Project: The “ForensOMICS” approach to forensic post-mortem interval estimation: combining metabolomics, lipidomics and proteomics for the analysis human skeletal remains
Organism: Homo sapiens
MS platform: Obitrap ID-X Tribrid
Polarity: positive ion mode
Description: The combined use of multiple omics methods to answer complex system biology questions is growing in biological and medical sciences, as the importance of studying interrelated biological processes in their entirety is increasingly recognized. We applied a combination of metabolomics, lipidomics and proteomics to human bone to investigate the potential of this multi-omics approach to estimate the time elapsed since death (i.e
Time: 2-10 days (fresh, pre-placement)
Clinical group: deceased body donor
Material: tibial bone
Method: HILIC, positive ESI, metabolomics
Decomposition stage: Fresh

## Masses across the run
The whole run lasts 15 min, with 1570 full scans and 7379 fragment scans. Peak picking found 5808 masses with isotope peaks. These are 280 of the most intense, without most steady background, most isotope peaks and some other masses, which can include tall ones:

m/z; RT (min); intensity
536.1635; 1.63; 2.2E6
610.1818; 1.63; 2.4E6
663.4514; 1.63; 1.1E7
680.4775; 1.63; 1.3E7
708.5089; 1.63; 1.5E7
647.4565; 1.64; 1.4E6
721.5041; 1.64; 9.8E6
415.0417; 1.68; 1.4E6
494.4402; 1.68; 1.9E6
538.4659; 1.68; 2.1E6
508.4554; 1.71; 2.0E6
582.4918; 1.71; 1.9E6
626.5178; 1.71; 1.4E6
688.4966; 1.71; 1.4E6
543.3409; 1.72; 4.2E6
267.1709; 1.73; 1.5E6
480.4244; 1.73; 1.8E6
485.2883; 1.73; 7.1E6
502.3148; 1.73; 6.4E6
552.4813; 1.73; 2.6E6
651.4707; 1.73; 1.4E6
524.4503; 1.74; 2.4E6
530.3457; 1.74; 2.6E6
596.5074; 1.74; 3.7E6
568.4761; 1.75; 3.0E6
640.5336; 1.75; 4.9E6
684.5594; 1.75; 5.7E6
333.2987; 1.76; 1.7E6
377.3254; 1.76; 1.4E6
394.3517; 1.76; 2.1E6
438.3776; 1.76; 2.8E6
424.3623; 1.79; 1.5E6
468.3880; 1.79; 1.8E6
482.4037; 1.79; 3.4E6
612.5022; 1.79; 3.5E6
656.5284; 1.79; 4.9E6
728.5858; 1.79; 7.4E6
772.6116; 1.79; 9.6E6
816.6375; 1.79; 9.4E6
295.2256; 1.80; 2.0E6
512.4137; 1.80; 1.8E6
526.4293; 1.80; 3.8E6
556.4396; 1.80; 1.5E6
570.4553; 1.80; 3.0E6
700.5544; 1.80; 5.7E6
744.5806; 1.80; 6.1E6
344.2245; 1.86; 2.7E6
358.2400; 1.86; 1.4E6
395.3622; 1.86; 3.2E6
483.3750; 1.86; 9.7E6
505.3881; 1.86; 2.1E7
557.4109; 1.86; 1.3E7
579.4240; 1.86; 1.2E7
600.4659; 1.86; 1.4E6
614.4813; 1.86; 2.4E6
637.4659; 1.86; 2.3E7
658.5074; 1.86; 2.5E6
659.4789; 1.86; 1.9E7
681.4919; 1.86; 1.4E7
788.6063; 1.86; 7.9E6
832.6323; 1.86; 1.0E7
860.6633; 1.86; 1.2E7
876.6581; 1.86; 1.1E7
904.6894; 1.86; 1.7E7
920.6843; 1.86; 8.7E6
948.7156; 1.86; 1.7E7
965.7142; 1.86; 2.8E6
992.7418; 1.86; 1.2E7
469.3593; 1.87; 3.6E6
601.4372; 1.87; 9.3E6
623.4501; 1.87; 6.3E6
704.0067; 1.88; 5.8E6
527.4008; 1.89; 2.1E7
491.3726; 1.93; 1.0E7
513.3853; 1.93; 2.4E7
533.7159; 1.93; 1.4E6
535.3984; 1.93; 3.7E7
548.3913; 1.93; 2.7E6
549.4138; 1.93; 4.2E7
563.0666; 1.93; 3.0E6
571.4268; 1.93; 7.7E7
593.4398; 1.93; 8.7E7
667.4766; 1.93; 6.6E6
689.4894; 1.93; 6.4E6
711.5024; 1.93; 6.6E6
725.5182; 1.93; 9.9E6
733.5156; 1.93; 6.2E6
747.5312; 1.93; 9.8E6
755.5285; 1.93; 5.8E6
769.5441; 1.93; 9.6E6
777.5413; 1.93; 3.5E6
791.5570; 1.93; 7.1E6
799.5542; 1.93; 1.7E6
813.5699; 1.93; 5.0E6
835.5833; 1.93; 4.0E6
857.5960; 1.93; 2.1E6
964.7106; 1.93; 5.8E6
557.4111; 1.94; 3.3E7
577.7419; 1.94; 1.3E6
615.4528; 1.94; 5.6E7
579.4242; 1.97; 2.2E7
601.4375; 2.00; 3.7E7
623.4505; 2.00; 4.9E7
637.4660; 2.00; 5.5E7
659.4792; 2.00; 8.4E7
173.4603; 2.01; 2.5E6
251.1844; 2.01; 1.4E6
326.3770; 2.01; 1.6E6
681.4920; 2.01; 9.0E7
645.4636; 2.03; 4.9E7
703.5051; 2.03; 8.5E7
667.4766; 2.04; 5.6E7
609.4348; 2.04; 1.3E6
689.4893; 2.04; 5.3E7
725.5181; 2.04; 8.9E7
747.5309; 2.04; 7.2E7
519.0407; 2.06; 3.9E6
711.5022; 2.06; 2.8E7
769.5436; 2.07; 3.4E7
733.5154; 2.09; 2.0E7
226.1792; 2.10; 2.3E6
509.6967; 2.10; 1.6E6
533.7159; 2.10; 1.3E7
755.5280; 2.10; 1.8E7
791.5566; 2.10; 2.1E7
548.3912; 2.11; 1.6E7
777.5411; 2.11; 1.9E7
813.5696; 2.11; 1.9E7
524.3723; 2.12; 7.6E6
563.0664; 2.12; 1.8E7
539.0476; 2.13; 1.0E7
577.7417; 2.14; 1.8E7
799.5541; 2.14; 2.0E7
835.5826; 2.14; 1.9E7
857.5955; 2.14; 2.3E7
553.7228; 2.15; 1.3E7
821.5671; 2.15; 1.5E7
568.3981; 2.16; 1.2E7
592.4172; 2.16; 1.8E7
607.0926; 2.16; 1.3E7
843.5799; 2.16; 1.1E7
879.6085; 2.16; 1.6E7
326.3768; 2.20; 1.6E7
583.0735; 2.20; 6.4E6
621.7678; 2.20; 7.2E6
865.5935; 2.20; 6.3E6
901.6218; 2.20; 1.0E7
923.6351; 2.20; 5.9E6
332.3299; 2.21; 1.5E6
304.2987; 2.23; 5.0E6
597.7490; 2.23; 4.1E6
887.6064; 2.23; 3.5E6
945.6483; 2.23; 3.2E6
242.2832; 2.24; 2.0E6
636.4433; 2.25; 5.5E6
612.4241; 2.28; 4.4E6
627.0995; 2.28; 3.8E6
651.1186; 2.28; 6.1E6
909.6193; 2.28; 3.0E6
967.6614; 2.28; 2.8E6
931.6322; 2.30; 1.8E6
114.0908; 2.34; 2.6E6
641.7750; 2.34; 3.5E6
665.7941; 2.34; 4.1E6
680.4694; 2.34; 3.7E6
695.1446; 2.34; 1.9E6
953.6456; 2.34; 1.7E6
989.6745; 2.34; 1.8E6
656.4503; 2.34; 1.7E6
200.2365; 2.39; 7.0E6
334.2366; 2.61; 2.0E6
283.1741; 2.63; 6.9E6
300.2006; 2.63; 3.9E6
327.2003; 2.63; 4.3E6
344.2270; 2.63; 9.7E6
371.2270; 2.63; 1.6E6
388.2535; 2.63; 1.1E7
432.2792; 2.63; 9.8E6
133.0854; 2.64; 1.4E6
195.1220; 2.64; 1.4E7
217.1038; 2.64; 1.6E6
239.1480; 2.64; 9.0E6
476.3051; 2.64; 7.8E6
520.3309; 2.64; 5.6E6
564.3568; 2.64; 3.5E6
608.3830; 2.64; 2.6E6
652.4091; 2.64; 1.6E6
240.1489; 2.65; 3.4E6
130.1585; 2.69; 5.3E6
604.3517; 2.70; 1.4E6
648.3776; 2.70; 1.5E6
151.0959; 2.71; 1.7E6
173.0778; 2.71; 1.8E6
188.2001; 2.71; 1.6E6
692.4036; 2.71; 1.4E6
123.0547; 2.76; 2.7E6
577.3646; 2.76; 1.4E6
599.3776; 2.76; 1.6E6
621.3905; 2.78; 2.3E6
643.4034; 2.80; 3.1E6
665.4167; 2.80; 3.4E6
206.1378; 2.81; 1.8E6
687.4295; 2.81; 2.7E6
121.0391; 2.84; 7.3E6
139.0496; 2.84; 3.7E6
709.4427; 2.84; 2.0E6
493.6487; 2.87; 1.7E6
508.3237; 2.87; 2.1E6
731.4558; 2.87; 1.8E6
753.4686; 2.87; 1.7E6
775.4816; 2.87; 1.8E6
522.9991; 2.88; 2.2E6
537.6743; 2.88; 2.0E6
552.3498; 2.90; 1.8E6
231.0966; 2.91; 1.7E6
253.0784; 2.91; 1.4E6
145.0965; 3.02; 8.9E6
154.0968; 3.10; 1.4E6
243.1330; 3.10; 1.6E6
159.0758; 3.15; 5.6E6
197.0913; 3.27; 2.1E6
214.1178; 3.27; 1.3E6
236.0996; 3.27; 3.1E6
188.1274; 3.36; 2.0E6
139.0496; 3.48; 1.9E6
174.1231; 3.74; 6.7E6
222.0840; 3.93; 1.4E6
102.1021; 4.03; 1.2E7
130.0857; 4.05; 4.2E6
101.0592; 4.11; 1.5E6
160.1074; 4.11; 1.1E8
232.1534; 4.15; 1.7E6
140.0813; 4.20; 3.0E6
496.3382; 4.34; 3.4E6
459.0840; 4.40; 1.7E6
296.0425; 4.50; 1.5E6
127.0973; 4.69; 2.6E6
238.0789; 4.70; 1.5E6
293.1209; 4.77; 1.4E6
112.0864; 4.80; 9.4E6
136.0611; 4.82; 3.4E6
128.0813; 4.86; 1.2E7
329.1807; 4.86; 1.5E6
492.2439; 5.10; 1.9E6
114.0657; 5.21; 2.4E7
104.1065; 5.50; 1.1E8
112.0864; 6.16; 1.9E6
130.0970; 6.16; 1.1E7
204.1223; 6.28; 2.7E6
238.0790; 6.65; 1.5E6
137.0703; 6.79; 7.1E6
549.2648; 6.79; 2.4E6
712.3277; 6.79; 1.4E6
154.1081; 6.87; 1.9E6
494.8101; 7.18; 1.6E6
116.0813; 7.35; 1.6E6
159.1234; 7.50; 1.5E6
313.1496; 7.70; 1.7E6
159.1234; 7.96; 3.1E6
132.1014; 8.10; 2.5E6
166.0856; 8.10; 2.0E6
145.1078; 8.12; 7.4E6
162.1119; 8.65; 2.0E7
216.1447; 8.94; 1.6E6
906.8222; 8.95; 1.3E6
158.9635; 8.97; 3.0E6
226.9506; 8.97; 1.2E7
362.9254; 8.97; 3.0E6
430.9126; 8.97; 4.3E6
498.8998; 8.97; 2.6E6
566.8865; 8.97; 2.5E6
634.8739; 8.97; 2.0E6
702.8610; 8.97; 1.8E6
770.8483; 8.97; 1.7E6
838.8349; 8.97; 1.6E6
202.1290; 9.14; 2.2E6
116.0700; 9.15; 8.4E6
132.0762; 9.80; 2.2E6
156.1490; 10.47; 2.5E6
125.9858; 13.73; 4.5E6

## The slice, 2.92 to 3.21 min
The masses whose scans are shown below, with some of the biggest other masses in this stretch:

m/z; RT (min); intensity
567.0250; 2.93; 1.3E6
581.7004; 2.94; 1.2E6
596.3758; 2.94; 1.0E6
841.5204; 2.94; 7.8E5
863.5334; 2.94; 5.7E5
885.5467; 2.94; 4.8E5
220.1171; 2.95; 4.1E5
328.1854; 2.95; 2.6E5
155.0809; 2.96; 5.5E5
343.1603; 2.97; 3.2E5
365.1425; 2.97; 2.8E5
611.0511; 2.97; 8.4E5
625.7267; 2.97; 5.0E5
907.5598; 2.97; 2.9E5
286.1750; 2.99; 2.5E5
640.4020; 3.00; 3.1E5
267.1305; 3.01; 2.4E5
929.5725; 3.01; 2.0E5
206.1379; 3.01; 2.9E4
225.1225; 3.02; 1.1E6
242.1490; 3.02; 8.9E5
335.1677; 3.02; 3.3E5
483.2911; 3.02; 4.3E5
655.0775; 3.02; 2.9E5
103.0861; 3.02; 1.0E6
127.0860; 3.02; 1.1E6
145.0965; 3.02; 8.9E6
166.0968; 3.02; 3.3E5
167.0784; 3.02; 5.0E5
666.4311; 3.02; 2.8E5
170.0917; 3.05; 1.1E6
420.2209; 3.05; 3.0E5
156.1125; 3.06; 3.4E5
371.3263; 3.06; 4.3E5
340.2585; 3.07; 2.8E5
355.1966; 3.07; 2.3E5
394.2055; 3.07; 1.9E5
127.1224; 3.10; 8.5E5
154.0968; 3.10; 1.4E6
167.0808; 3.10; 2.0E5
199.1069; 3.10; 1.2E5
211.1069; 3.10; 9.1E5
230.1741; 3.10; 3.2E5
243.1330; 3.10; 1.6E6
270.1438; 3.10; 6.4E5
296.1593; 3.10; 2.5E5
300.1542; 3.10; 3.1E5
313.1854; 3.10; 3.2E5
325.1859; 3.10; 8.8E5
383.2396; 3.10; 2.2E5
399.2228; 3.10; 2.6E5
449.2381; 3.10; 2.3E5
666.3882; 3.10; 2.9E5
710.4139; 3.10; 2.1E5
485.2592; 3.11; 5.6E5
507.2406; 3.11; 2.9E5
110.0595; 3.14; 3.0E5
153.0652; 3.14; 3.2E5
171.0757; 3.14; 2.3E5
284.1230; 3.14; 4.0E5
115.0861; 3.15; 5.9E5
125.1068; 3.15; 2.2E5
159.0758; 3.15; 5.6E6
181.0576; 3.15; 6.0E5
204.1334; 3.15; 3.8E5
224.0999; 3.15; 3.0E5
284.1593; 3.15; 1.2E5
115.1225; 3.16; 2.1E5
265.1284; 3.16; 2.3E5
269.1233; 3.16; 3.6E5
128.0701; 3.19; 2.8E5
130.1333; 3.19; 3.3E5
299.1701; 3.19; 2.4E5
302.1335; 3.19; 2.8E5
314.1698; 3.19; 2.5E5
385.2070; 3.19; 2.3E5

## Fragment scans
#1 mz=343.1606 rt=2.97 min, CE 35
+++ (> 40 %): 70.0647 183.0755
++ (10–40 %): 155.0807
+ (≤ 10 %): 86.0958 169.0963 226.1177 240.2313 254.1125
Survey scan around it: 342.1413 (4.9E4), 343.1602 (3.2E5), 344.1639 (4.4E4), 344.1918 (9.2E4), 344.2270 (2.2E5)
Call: Ion formula C14H23N4O6+; adduct and structure open.
Assigned peaks:
- 254.1125 = C11H16N3O4+
- 226.1177 = C10H16N3O3+
- 183.0755 = C8H11N2O3+
- 169.0963 = C8H13N2O2+
- 155.0807 = C7H11N2O2+
- 70.0647 = C4H8N+

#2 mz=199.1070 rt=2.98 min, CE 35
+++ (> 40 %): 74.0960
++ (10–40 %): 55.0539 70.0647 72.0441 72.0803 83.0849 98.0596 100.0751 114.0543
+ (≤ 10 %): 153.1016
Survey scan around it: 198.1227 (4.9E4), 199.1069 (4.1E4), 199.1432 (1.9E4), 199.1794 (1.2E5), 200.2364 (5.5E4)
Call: Ion C9H15N2O3+, likely [M+H]+ of C9H14N2O3; structure open. The spectrum may be mixed.
Assigned peaks:
- 153.1016 = C8H13N2O+
- 114.0543 = C5H8NO2+
- 100.0751 = C5H10NO+
- 98.0596 = C5H8NO+
- 83.0849 = C6H11+
- 74.0960 = C4H12N+
- 72.0803 = C4H10N+
- 72.0441 = C3H6NO+
- 70.0647 = C4H8N+
- 55.0539 = C4H7+

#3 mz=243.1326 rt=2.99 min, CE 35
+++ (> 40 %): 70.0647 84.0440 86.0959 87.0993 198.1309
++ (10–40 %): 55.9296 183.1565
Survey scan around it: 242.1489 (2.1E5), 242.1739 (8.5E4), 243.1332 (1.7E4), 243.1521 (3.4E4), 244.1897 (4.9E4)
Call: Ion formula probably C11H19N2O4+. The spectrum may be mixed.
Assigned peaks:
- 86.0959 = C5H12N+
- 84.0440 = C4H6NO+
- 70.0647 = C4H8N+

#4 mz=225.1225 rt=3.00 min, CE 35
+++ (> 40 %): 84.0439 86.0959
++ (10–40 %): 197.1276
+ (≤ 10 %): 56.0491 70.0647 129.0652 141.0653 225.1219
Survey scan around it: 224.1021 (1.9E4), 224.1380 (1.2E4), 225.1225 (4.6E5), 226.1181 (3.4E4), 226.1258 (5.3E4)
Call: Ion formula C11H17N2O3+; adduct and structure open.
Assigned peaks:
- 225.1219 = C11H17N2O3+ precursor
- 197.1276 = C10H17N2O2+
- 141.0653 = C6H9N2O2+
- 129.0652 = C5H9N2O2+
- 86.0959 = C5H12N+
- 84.0439 = C4H6NO+
- 70.0647 = C4H8N+
- 56.0491 = C3H6N+

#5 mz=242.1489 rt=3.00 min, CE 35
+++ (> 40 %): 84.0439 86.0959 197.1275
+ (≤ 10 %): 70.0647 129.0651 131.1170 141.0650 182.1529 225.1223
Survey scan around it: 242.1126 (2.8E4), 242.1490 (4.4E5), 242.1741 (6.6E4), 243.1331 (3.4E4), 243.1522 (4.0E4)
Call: Ion formula C11H20N3O3+; adduct and structure open. Class: Carboxylic acids and derivatives.
Assigned peaks:
- 225.1223 = C11H17N2O3+
- 197.1275 = C10H17N2O2+
- 141.0650 = C6H9N2O2+
- 129.0651 = C5H9N2O2+
- 86.0959 = C5H12N+
- 84.0439 = C4H6NO+
- 70.0647 = C4H8N+

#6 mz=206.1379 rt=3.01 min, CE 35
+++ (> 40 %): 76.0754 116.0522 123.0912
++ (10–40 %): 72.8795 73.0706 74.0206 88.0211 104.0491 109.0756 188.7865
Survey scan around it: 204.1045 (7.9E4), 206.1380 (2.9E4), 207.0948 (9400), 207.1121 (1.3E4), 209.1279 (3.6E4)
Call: Ion C9H20NO4+, likely [M+H]+ of C9H19NO4; structure open. Some main peaks are unassigned, so the spectrum may be mixed.

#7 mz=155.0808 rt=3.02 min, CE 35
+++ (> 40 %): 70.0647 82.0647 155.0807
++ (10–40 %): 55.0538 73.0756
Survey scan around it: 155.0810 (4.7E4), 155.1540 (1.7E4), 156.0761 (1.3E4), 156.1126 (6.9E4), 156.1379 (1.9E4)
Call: Comes out with scan 1, which has this ion among its fragments, so it may be a piece broken off in the ion source. From this scan alone: Ion C7H11N2O2+, likely [M+H]+ of C7H10N2O2; structure open. Class: Carboxylic acids and derivatives.
Structure candidates for C7H10N2O2 [M+H]+, most likely first:
- Cyclo-prolylglycine, O=C1NCC(=O)N2CCCC12, p=24%
- 5,6-dimethyl-1,2-dihydropyrazine-2-carboxylic acid, CC1=C(C)NC(C(=O)O)C=N1, p=4%
- 3-prop-2-enylpiperazine-2,5-dione, C=CCC1NC(=O)CNC1=O, p=4%
- something else, p=68%
Assigned peaks:
- 155.0807 = C7H11N2O2+ precursor
- 82.0647 = C5H8N+
- 73.0756 = C3H9N2+
- 70.0647 = C4H8N+
- 55.0538 = C4H7+

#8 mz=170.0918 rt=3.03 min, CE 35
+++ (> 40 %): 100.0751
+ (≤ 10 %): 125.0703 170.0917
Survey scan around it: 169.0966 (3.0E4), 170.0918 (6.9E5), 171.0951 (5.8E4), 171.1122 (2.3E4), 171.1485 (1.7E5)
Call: Ion C7H12N3O2+, likely [M+H]+ of C7H11N3O2; structure open.
Structure candidates for C7H11N3O2 [M+H]+, most likely first:
- COC1CC2C(=O)N=C(N)N2C1, p=46%
- something else, p=54%
Assigned peaks:
- 170.0917 = C7H12N3O2+ precursor
- 100.0751 = C5H10NO+

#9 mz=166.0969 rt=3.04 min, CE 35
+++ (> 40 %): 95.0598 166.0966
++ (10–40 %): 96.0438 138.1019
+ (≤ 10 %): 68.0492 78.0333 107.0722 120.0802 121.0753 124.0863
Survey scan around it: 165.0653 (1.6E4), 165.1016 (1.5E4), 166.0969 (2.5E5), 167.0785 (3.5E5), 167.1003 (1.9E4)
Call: Ion C8H12N3O+, likely [M+H]+ of C8H11N3O; structure open.
Assigned peaks:
- 166.0966 = C8H12N3O+ precursor
- 138.1019 = C7H12N3+
- 124.0863 = C6H10N3+
- 121.0753 = C7H9N2+
- 107.0722 = C7H9N+•
- 96.0438 = C5H6NO+
- 95.0598 = C5H7N2+
- 78.0333 = C5H4N+
- 68.0492 = C4H6N+

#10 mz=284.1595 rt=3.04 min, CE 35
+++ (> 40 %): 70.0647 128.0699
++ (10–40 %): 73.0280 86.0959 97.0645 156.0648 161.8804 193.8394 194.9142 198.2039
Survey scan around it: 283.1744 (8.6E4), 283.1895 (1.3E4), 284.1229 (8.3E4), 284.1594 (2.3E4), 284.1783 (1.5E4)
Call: Ion formula probably C13H22N3O4+. The spectrum may be mixed.
Assigned peaks:
- 156.0648 = C7H10NO3+
- 128.0699 = C6H10NO2+
- 97.0645 = C6H9O+
- 86.0959 = C5H12N+
- 73.0280 = C3H5O2+
- 70.0647 = C4H8N+

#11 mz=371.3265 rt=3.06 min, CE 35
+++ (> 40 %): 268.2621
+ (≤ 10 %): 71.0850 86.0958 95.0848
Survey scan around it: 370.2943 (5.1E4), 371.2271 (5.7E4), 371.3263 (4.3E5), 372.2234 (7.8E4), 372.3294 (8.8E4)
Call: Ion formula C21H43N2O3+; adduct and structure open.
Assigned peaks:
- 268.2621 = C17H34NO+

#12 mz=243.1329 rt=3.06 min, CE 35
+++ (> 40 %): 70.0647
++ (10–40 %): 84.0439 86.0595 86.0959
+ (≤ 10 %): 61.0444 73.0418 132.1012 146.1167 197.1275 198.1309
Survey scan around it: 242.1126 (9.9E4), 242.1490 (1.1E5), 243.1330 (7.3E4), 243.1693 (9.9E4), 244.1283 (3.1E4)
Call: Ion formula probably C11H19N2O4+. The spectrum may be mixed.
Assigned peaks:
- 197.1275 = C10H17N2O2+
- 132.1012 = C6H14NO2+
- 86.0959 = C5H12N+
- 86.0595 = C4H8NO+
- 84.0439 = C4H6NO+
- 70.0647 = C4H8N+

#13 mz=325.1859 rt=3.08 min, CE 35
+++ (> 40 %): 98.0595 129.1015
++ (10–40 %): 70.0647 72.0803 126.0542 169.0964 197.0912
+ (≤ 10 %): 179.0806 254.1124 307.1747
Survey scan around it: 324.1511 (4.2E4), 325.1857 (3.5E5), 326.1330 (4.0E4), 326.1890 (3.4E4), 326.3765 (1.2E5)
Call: Ion C15H25N4O4+, likely [M+H]+ of C15H24N4O4; structure open.
Structure candidates for C15H24N4O4 [M+H]+, most likely first:
- CC(NC(=O)C1CCCN1C=O)C(=O)NCC(=O)N1CCCC1 (in silico), p=16%
- something else, p=84%
Assigned peaks:
- 307.1747 = C15H23N4O3+
- 254.1124 = C11H16N3O4+
- 197.0912 = C9H13N2O3+
- 179.0806 = C9H11N2O2+
- 169.0964 = C8H13N2O2+
- 129.1015 = C6H13N2O+
- 126.0542 = C6H8NO2+
- 98.0595 = C5H8NO+
- 72.0803 = C4H10N+
- 70.0647 = C4H8N+

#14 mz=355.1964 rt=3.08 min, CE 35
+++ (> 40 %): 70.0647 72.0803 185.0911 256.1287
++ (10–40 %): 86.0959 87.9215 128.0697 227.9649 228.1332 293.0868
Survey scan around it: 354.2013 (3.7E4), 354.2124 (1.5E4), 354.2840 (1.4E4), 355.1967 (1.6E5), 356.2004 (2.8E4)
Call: Ion formula probably C16H27N4O5+.
Assigned peaks:
- 228.1332 = C10H18N3O3+
- 185.0911 = C8H13N2O3+
- 128.0697 = C6H10NO2+
- 86.0959 = C5H12N+
- 72.0803 = C4H10N+
- 70.0647 = C4H8N+

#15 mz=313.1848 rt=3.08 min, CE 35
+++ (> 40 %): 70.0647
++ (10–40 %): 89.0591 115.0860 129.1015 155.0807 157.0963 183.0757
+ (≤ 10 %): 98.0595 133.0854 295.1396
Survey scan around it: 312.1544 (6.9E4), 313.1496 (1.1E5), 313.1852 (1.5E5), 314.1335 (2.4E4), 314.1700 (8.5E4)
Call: Ion formula probably C14H25N4O4+.
Assigned peaks:
- 183.0757 = C8H11N2O3+
- 157.0963 = C7H13N2O2+
- 155.0807 = C7H11N2O2+
- 129.1015 = C6H13N2O+
- 115.0860 = C5H11N2O+
- 98.0595 = C5H8NO+
- 70.0647 = C4H8N+

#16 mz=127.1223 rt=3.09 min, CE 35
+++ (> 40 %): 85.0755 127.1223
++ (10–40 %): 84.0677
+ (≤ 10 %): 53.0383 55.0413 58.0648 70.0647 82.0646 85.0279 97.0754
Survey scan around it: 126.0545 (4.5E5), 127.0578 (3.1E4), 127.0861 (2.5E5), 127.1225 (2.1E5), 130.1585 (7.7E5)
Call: Tentatively 2-butyl-4,5-dihydro-1H-imidazole, CCCCC1=NCCN1 (C7H14N2, [M+H]+). The spectrum may be mixed.
Structure candidates for C7H14N2 [M+H]+, most likely first:
- 2-butyl-4,5-dihydro-1H-imidazole, CCCCC1=NCCN1, p=52%
- 4-butyl-2,3-dihydro-1H-imidazole, CCCCC1=CNCN1, p=5%
- something else, p=43%
Assigned peaks:
- 127.1223 = C7H15N2+ precursor
- 97.0754 = C5H9N2+
- 85.0755 = C4H9N2+
- 82.0646 = C5H8N+

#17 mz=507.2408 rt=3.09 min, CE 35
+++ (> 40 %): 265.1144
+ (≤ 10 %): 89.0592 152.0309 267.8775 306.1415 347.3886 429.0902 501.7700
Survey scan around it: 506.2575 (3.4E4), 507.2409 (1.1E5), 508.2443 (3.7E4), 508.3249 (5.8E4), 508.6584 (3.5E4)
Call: Appears at about the same time as scan 3, and the two masses fit one molecule, C11H18N2O4, as [M+H]+ there and [2M+Na]+ here. So this ion is probably C22H36N4NaO8+.
Assigned peaks:
- 265.1144 = C11H18N2NaO4+
- 152.0309 = C5H7NNaO3+
- 89.0592 = C4H9O2+

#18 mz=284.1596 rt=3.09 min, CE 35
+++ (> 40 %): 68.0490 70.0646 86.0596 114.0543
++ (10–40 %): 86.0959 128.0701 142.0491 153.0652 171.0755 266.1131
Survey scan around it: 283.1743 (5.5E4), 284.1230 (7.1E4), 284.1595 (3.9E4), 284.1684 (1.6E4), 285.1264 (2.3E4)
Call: Formula: undetermined. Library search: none. The spectrum may be mixed.

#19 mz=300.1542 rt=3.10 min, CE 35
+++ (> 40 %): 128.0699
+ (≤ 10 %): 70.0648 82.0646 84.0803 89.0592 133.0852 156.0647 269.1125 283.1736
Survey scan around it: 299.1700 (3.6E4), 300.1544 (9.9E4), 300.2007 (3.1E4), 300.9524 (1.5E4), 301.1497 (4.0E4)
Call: Ion C13H22N3O5+, likely [M+H]+ of C13H21N3O5; structure open.
Assigned peaks:
- 269.1125 = C12H17N2O5+
- 156.0647 = C7H10NO3+
- 133.0852 = C6H13O3+
- 128.0699 = C6H10NO2+
- 89.0592 = C4H9O2+
- 84.0803 = C5H10N+

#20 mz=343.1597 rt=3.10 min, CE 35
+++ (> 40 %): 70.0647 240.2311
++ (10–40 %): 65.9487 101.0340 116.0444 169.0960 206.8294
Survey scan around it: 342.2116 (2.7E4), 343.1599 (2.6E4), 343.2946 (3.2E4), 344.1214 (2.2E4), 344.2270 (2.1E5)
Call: Ion formula probably C14H23N4O6+. A better scan would help confirm this. Some main peaks are unassigned, so the spectrum may be mixed. The spectrum may be mixed.

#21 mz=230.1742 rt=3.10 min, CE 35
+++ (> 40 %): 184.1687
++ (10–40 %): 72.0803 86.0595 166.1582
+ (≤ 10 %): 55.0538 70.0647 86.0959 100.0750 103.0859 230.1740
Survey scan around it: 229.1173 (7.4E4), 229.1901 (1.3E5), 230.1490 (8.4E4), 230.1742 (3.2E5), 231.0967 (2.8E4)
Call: Ion C12H24NO3+, likely [M+H]+ of C12H23NO3; structure open.
Assigned peaks:
- 230.1740 = C12H24NO3+ precursor
- 184.1687 = C11H22NO+
- 166.1582 = C11H20N+
- 100.0750 = C5H10NO+
- 86.0959 = C5H12N+
- 86.0595 = C4H8NO+
- 72.0803 = C4H10N+
- 70.0647 = C4H8N+
- 55.0538 = C4H7+

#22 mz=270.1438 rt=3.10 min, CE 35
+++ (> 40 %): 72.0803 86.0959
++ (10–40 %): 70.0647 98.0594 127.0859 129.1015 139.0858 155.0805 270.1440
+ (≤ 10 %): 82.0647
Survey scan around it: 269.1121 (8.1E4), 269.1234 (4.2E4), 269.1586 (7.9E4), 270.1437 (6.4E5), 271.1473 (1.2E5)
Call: Ion formula probably C12H20N3O4+.
Assigned peaks:
- 270.1440 = C12H20N3O4+ precursor
- 155.0805 = C7H11N2O2+
- 139.0858 = C7H11N2O+
- 129.1015 = C6H13N2O+
- 127.0859 = C6H11N2O+
- 98.0594 = C5H8NO+
- 86.0959 = C5H12N+
- 82.0647 = C5H8N+
- 72.0803 = C4H10N+
- 70.0647 = C4H8N+

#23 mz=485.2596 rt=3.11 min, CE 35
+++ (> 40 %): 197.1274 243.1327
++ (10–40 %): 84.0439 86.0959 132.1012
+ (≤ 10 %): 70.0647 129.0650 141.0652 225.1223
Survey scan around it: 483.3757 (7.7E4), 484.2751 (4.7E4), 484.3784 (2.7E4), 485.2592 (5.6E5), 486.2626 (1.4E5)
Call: Elutes with scan 3, and the two masses fit one molecule, C11H18N2O4, as [M+H]+ there and [2M+H]+ here. So this ion is probably C22H37N4O8+.
Assigned peaks:
- 243.1327 = C11H19N2O4+
- 225.1223 = C11H17N2O3+
- 197.1274 = C10H17N2O2+
- 132.1012 = C6H14NO2+
- 86.0959 = C5H12N+
- 84.0439 = C4H6NO+

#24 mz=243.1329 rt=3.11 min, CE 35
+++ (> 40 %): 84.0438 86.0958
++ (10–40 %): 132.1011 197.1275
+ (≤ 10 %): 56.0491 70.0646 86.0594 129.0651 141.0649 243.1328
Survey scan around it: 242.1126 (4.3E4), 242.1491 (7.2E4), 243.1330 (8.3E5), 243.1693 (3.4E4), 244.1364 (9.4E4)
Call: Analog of Pyroglutamylvaline (CC(C)C(NC(=O)C1CCC(=O)N1)C(=O)O); mass difference +14.0157, +CH2. Likely C11H18N2O4, observed as [M+H]+. Likely change: one more CH2 (methylated form or homolog). The scaffold is a hypothesis.
Assigned peaks:
- 243.1328 = C11H19N2O4+ precursor
- 197.1275 = C10H17N2O2+
- 132.1011 = C6H14NO2+
- 129.0651 = C5H9N2O2+
- 86.0958 = C5H12N+
- 84.0438 = C4H6NO+
- 70.0646 = C4H8N+
- 56.0491 = C3H6N+

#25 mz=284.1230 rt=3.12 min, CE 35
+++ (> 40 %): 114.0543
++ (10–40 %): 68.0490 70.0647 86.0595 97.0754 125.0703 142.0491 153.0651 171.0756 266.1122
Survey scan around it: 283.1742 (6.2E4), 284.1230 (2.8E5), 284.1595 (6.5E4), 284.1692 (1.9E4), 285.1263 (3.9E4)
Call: Ion formula C12H18N3O5+; adduct and structure open.
Assigned peaks:
- 266.1122 = C12H16N3O4+
- 171.0756 = C7H11N2O3+
- 153.0651 = C7H9N2O2+
- 142.0491 = C6H8NO3+
- 125.0703 = C6H9N2O+
- 114.0543 = C5H8NO2+
- 97.0754 = C5H9N2+
- 86.0595 = C4H8NO+
- 70.0647 = C4H8N+
- 68.0490 = C4H6N+

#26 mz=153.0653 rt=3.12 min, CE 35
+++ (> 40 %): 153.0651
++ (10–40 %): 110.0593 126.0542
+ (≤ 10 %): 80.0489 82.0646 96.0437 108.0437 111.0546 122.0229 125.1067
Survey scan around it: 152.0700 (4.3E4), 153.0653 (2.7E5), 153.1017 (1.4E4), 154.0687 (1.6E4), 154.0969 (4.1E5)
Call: Appears at about the same time as scan 25, whose fragments include this mass, so it may be a piece broken off in the ion source. From this scan alone: Ion formula C7H9N2O2+; adduct and structure open.
Assigned peaks:
- 153.0651 = C7H9N2O2+ precursor
- 126.0542 = C6H8NO2+
- 122.0229 = C6H4NO2+
- 111.0546 = C5H7N2O+
- 110.0593 = C6H8NO+
- 108.0437 = C6H6NO+
- 96.0437 = C5H6NO+
- 82.0646 = C5H8N+
- 80.0489 = C5H6N+

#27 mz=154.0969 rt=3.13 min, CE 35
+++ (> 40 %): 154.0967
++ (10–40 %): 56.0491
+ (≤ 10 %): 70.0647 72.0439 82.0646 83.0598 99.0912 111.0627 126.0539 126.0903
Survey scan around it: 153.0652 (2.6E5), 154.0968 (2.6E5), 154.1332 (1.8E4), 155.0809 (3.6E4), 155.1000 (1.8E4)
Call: Ion formula C7H12N3O+; adduct and structure open.
Assigned peaks:
- 154.0967 = C7H12N3O+ precursor
- 99.0912 = C5H11N2+
- 83.0598 = C4H7N2+
- 82.0646 = C5H8N+
- 72.0439 = C3H6NO+
- 70.0647 = C4H8N+
- 56.0491 = C3H6N+

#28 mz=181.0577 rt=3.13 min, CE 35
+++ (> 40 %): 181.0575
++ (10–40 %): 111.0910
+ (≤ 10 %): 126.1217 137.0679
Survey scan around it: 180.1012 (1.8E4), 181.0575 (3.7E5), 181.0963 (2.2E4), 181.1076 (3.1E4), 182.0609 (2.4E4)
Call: Ion formula probably C6H10N2NaO3+.

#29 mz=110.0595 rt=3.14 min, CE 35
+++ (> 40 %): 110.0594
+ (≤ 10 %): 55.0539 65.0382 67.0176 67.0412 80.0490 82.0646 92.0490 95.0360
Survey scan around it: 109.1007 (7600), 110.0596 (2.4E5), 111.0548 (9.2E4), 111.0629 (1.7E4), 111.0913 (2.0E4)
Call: Ion formula C6H8NO+; adduct and structure open. May be an in-source fragment.
Assigned peaks:
- 110.0594 = C6H8NO+ precursor
- 95.0360 = C5H5NO+•
- 92.0490 = C6H6N+
- 82.0646 = C5H8N+
- 80.0490 = C5H6N+
- 67.0176 = C4H3O+
- 65.0382 = C5H5+
- 55.0539 = C4H7+

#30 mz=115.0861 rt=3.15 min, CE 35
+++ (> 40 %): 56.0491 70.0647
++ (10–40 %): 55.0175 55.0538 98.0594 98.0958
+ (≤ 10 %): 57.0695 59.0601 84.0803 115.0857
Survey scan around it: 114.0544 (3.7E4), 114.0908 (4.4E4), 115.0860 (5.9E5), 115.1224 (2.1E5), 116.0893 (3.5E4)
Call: Ion formula C5H11N2O+; adduct and structure open.
Assigned peaks:
- 115.0857 = C5H11N2O+ precursor
- 98.0594 = C5H8NO+
- 70.0647 = C4H8N+
- 59.0601 = C2H7N2+
- 57.0695 = C4H9+
- 56.0491 = C3H6N+
- 55.0538 = C4H7+
- 55.0175 = C3H3O+

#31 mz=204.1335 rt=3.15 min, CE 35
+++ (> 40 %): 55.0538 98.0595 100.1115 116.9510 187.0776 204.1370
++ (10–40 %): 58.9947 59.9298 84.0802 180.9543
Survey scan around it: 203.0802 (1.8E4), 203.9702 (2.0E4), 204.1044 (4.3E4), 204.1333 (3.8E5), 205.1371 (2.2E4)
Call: Formula: undetermined. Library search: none.

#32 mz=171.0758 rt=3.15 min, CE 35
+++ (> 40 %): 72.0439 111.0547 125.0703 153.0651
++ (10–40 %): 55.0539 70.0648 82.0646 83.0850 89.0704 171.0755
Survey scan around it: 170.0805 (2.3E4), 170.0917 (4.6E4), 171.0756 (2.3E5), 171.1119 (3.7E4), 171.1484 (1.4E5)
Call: Comes out with scan 25, whose fragments include this mass, so it may be a piece broken off in the ion source. From this scan alone: Ion formula C7H11N2O3+; adduct and structure open. May be an in-source fragment.
Assigned peaks:
- 171.0755 = C7H11N2O3+ precursor
- 153.0651 = C7H9N2O2+
- 125.0703 = C6H9N2O+
- 111.0547 = C5H7N2O+
- 89.0704 = C3H9N2O+
- 83.0850 = C6H11+
- 82.0646 = C5H8N+
- 72.0439 = C3H6NO+
- 70.0648 = C4H8N+
- 55.0539 = C4H7+

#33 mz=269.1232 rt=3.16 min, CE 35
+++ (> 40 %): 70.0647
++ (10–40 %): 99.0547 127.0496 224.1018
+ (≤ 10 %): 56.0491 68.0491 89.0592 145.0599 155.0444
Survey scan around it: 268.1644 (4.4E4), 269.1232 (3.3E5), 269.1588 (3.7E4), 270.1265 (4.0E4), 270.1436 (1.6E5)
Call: Ion C11H17N4O4+, likely [M+H]+ of C11H16N4O4; structure open.
Structure candidates for C11H16N4O4 [M+H]+, most likely first:
- CN1CC(=O)N(CC(=O)N2CCCC2C(N)=O)C1=O (in silico), p=16%
- something else, p=84%
Assigned peaks:
- 224.1018 = C10H14N3O3+
- 155.0444 = C6H7N2O3+
- 145.0599 = C5H9N2O3+
- 127.0496 = C5H7N2O2+
- 99.0547 = C4H7N2O+
- 70.0647 = C4H8N+
- 56.0491 = C3H6N+

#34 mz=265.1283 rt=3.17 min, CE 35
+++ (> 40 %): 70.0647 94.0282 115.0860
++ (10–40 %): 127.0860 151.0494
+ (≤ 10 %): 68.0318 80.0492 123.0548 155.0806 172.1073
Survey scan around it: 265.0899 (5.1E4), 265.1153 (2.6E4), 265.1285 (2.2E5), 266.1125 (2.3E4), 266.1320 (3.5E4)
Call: Ion C12H17N4O3+, likely [M+H]+ of C12H16N4O3; structure open.
Assigned peaks:
- 172.1073 = C7H14N3O2+
- 155.0806 = C7H11N2O2+
- 151.0494 = C7H7N2O2+
- 127.0860 = C6H11N2O+
- 123.0548 = C6H7N2O+
- 115.0860 = C5H11N2O+
- 94.0282 = C5H4NO+
- 80.0492 = C5H6N+
- 70.0647 = C4H8N+

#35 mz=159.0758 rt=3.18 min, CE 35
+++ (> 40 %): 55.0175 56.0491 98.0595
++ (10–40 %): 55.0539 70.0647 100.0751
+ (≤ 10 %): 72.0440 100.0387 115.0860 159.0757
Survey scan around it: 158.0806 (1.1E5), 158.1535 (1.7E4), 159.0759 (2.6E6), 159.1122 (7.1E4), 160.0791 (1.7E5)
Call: Ion formula C6H11N2O3+; adduct and structure open.
Assigned peaks:
- 159.0757 = C6H11N2O3+ precursor
- 115.0860 = C5H11N2O+
- 100.0751 = C5H10NO+
- 100.0387 = C4H6NO2+
- 98.0595 = C5H8NO+
- 72.0440 = C3H6NO+
- 70.0647 = C4H8N+
- 56.0491 = C3H6N+
- 55.0539 = C4H7+
- 55.0175 = C3H3O+

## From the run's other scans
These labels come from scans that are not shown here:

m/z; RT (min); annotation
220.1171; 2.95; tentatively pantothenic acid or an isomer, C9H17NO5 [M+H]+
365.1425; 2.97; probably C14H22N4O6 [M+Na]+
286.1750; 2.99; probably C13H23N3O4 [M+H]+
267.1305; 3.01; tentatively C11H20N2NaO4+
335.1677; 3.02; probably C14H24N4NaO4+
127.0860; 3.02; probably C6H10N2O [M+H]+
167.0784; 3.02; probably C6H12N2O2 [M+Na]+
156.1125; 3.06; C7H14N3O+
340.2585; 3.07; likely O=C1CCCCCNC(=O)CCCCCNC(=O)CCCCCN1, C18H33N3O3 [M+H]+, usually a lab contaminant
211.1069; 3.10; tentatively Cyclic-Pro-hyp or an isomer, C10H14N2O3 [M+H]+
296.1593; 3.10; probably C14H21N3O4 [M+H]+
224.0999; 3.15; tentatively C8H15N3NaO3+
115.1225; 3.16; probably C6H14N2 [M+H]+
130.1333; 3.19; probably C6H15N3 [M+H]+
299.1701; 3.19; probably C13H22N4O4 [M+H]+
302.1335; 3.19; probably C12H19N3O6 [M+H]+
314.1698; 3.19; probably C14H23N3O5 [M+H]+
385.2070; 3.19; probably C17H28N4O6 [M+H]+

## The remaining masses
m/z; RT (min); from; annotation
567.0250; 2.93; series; likely an ethoxylated polymer, one of a series 44.026 Da apart in neutral mass
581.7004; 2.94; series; likely an ethoxylated polymer, one of a series 44.026 Da apart in neutral mass
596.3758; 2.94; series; likely an ethoxylated polymer, one of a series 44.026 Da apart in neutral mass
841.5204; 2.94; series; likely an ethoxylated polymer, one of a series 44.026 Da apart in neutral mass
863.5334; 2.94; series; likely an ethoxylated polymer, one of a series 44.026 Da apart in neutral mass
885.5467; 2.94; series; likely an ethoxylated polymer, one of a series 44.026 Da apart in neutral mass
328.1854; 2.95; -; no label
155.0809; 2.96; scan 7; probably C7H10N2O2 [M+H]+
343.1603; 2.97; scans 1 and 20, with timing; probably [M+H]+ of the molecule that gives 365.1425 (C14H22N4O6)
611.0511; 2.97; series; likely an ethoxylated polymer, one of a series 44.026 Da apart in neutral mass
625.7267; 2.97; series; likely an ethoxylated polymer, one of a series 44.026 Da apart in neutral mass
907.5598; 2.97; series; likely an ethoxylated polymer, one of a series 44.026 Da apart in neutral mass
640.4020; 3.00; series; likely an ethoxylated polymer, one of a series 44.026 Da apart in neutral mass
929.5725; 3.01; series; likely an ethoxylated polymer, one of a series 44.026 Da apart in neutral mass
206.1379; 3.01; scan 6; probably C9H19NO4 [M+H]+ (the spectrum may be mixed)
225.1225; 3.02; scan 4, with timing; probably [M+H-NH3]+ of the molecule that gives 242.1490 (C11H19N3O3)
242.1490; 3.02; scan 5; C11H20N3O3+, which with 483.2911 and 225.1225 fits [M+H]+ of C11H19N3O3
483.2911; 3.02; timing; probably [2M+H]+ of the molecule that gives 242.1490 (C11H19N3O3)
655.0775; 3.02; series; likely an ethoxylated polymer, one of a series 44.026 Da apart in neutral mass
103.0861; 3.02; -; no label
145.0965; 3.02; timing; probably [M+H]+ of the molecule that gives 167.0784 (C6H12N2O2)
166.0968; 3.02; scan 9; probably C8H11N3O [M+H]+
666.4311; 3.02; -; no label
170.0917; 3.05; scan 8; probably C7H11N3O2 [M+H]+
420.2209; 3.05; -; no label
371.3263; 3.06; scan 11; C21H43N2O3+
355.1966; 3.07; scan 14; tentatively C16H27N4O5+
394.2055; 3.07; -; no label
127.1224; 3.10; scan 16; tentatively 2-butyl-4,5-dihydro-1H-imidazole, C7H14N2 [M+H]+ (the spectrum may be mixed)
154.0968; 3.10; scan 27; C7H12N3O+
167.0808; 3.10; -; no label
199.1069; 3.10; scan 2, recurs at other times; probably C9H14N2O3 [M+H]+ (the spectrum may be mixed) (perhaps background, or a peak's tail)
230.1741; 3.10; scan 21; probably C12H23NO3 [M+H]+
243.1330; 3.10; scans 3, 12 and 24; probably C11H18N2O4 [M+H]+
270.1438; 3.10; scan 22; tentatively C12H20N3O4+
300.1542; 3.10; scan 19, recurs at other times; probably C13H21N3O5 [M+H]+ (perhaps background, or a peak's tail)
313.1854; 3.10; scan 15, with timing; probably [M+NH4]+ of the molecule that gives 296.1593 (C14H21N3O4)
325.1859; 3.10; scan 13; probably C15H24N4O4 [M+H]+
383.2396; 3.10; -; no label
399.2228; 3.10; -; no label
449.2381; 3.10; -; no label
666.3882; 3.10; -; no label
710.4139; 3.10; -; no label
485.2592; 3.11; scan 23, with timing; probably [2M+H]+ of the molecule that gives 243.1330 (C11H18N2O4)
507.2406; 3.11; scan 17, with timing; probably [2M+Na]+ of the molecule that gives 243.1330 (C11H18N2O4)
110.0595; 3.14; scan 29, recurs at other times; C6H8NO+ (perhaps background, or a peak's tail)
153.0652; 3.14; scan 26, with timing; C7H9N2O2+, probably an in-source fragment of the molecule that gives 284.1230 (C12H18N3O5+)
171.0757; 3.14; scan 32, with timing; C7H11N2O3+, probably an in-source fragment of the molecule that gives 284.1230 (C12H18N3O5+)
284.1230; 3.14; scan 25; C12H18N3O5+
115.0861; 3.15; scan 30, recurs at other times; C5H11N2O+ (perhaps background, or a peak's tail)
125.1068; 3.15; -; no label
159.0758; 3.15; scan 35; C6H11N2O3+
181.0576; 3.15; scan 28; tentatively C6H10N2NaO3+
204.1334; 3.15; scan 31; no label
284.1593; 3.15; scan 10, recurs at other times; tentatively C13H22N3O4+ (the spectrum may be mixed) (perhaps background, or a peak's tail)
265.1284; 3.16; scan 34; probably C12H16N4O3 [M+H]+
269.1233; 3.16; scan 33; probably C11H16N4O4 [M+H]+
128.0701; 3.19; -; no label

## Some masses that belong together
- At 2.97 min, 2 masses probably come from one molecule, C14H22N4O6: 365.1425 [M+Na]+ and 343.1603 [M+H]+.
- At 3.02 min, 3 masses probably come from one molecule, C11H19N3O3: 242.1490 [M+H]+, 483.2911 [2M+H]+ and 225.1225 [M+H-NH3]+.
- At 3.02 min, 2 masses probably come from one molecule, C6H12N2O2: 167.0784 [M+Na]+ and 145.0965 [M+H]+.
- At 3.10 min, 3 masses probably come from one molecule, C11H18N2O4: 243.1330 [M+H]+, 485.2592 [2M+H]+ and 507.2406 [2M+Na]+.
- At 3.10 min, 2 masses probably come from one molecule, C14H21N3O4: 296.1593 [M+H]+ and 313.1854 [M+NH4]+.